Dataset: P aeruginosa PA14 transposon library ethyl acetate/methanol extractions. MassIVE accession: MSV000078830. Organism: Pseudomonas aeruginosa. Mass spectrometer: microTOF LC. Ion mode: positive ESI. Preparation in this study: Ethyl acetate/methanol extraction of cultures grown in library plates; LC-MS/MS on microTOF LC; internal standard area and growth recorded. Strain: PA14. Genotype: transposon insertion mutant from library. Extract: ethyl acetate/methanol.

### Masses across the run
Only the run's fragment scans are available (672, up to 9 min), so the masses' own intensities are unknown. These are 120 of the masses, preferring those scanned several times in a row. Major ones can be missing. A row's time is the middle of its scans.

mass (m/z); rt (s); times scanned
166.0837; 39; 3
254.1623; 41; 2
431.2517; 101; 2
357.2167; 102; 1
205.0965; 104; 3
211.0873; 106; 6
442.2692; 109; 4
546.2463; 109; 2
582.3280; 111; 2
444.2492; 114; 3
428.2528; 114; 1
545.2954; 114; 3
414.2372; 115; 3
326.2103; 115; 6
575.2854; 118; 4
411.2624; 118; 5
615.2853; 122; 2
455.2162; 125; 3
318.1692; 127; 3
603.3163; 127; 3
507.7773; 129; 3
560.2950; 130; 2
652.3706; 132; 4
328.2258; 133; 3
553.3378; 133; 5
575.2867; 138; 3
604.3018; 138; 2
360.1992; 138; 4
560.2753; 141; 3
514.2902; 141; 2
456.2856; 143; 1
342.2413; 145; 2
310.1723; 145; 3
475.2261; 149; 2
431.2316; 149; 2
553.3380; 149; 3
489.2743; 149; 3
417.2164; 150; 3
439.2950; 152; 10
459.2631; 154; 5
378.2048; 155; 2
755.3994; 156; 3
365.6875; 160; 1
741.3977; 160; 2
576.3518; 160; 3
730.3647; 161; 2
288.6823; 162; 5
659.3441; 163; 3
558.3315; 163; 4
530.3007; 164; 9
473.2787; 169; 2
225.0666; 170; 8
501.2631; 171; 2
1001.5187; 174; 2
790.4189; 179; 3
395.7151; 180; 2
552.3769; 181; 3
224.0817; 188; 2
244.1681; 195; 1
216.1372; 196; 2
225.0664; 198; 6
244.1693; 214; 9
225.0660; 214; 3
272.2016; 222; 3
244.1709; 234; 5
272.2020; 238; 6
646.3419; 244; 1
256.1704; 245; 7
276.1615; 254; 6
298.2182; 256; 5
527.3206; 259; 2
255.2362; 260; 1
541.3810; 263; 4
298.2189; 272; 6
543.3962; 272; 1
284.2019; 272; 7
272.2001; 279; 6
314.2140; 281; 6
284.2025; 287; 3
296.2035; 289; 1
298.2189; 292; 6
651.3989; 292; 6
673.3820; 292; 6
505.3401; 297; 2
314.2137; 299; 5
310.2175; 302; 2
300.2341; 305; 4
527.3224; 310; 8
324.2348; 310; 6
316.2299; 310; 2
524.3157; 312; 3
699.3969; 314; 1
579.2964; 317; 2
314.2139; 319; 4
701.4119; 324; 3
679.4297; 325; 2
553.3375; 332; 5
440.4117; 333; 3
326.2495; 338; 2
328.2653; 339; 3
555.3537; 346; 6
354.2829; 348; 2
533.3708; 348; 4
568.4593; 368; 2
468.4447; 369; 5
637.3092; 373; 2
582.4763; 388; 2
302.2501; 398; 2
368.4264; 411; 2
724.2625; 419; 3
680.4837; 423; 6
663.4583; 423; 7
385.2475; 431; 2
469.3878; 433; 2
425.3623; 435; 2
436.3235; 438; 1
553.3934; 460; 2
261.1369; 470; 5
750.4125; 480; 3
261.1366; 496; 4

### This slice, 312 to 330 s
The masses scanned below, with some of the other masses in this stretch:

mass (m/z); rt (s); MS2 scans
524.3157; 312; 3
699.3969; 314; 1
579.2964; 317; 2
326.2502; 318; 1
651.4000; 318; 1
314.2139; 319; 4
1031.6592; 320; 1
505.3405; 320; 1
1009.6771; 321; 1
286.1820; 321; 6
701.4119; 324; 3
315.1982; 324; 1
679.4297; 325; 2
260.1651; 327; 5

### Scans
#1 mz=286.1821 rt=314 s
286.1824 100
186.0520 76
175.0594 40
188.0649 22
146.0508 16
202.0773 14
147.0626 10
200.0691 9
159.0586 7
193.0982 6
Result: Tentative composition C18H24NO2+. A better scan would help confirm this. Much of the strong signal is not assigned to this ion.

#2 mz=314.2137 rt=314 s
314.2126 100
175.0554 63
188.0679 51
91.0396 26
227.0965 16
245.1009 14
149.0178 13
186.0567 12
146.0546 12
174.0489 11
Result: Tentative composition C20H28NO2+. A better scan would help confirm this. Much of the strong signal is not assigned to this ion.

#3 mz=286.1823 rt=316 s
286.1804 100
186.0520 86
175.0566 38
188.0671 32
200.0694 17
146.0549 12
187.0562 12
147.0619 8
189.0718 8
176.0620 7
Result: Tentative composition C18H24NO2+. A better scan would help confirm this. Much of the strong signal is not assigned to this ion.

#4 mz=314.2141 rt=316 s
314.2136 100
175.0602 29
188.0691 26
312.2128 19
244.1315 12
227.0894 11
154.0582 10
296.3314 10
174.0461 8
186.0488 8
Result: Tentative composition C20H28NO2+. A better scan would help confirm this.

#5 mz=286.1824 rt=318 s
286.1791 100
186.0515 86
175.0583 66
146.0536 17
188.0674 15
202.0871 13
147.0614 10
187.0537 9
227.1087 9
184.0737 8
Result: Tentative composition C18H24NO2+. A better scan would help confirm this. Much of the strong signal is not assigned to this ion.

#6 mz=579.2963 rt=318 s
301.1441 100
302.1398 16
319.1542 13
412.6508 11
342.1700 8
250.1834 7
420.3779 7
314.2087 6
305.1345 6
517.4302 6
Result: Tentative composition C32H44NaO8+. A better scan would help confirm this. Estimated probability 0.89.

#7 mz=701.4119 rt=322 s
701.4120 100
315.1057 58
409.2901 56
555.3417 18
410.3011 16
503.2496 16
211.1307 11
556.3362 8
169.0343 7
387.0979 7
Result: Tentative composition C34H62NaO13+. A better scan would help confirm this. Estimated probability 0.55.
Assigned peaks: m/z 701.4120 C34H62NaO13+ (precursor); m/z 555.3417 C26H51O12+; m/z 169.0343 C4H9O7+

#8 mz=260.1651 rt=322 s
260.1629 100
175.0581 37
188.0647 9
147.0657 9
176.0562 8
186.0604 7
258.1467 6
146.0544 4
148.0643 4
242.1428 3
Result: Tentative composition C16H22NO2+. A better scan would help confirm this.

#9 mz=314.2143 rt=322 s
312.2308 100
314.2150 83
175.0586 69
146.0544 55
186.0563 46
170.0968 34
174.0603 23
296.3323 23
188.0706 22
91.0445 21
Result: Tentative composition C20H28NO2+. A better scan would help confirm this. Much of the strong signal is not assigned to this ion.

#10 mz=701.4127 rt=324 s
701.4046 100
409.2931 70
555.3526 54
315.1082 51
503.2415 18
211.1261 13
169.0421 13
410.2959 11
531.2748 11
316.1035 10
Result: Tentatively CCCCCCCCCC(CC(=O)O)OC(=O)CC(CCCCCCC)OC1OC(C)C(O)C(O)C1OC1OC(C)C(O)C(O)C1O or a related isomer (C34H62O13, [M+Na]+). Estimated probability 0.52. Class: Fatty Acyls.
Assigned peaks: m/z 701.4046 C34H62NaO13+ (precursor); m/z 503.2415 C22H40NaO11+
Possible structures for C34H62O13 [M+Na]+ (probability): CCCCCCCCCC(CC(=O)O)OC(=O)CC(CCCCCCC)OC1OC(C)C(O)C(O)C1OC1OC(C)C(O)C(O)C1O 38%; other 62%

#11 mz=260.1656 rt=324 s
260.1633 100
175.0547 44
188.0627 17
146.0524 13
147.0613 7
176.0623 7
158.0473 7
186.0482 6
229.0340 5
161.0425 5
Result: Tentative composition C16H22NO2+. A better scan would help confirm this.

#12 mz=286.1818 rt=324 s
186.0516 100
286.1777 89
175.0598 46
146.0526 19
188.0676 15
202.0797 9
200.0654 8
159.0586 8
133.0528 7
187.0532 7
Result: Reads as calcium adduct ion (CaC15H29NNa+). Estimated probability 0.79.

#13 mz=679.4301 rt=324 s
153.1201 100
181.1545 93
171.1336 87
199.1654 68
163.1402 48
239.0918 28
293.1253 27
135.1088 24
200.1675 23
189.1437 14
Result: Elutes with scan 10, and the two masses fit one molecule, C34H62O13, as [M+Na]+ there and [M+H]+ here. That would make the ion C34H63O13+.

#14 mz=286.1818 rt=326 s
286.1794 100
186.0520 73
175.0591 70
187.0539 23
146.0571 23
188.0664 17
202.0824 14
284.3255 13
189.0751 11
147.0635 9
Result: Reads as calcium adduct ion (CaC15H29NNa+). Estimated probability 0.79.

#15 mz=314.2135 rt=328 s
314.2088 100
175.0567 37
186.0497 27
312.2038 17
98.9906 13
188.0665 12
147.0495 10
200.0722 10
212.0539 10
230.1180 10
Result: Tentative composition C20H28NO2+. A better scan would help confirm this.

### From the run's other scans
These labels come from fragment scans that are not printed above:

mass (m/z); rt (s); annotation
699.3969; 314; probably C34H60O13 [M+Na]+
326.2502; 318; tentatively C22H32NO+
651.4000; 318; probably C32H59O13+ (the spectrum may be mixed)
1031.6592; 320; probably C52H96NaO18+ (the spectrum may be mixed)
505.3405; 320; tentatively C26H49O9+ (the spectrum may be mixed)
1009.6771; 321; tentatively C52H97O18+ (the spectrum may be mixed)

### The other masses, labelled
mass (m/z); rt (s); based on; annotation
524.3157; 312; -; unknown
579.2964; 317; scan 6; tentatively C32H44NaO8+
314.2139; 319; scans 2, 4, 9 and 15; tentatively C20H28NO2+ (the spectrum may be mixed)
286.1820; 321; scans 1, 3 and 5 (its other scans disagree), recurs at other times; tentatively C18H24NO2+ (the spectrum may be mixed) (perhaps background, or a peak's tail)
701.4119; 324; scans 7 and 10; tentatively CCCCCCCCCC(CC(=O)O)OC(=O)CC(CCCCCCC)OC1OC(C)C(O)C(O)C1OC1OC(C)C(O)C(O)C1O or an isomer, C34H62O13 [M+Na]+
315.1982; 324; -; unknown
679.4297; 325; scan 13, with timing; probably [M+H]+ of the molecule that gives 701.4119 (C34H62O13)
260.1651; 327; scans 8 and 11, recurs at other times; tentatively C16H22NO2+ (perhaps background, or a peak's tail)

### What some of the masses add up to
- At 324 s, 2 masses probably come from one molecule, tentatively CCCCCCCCCC(CC(=O)O)OC(=O)CC(CCCCCCC)OC1OC(C)C(O)C(O)C1OC1OC(C)C(O)C(O)C1O or an isomer (C34H62O13): 701.4119 [M+Na]+ and 679.4297 [M+H]+.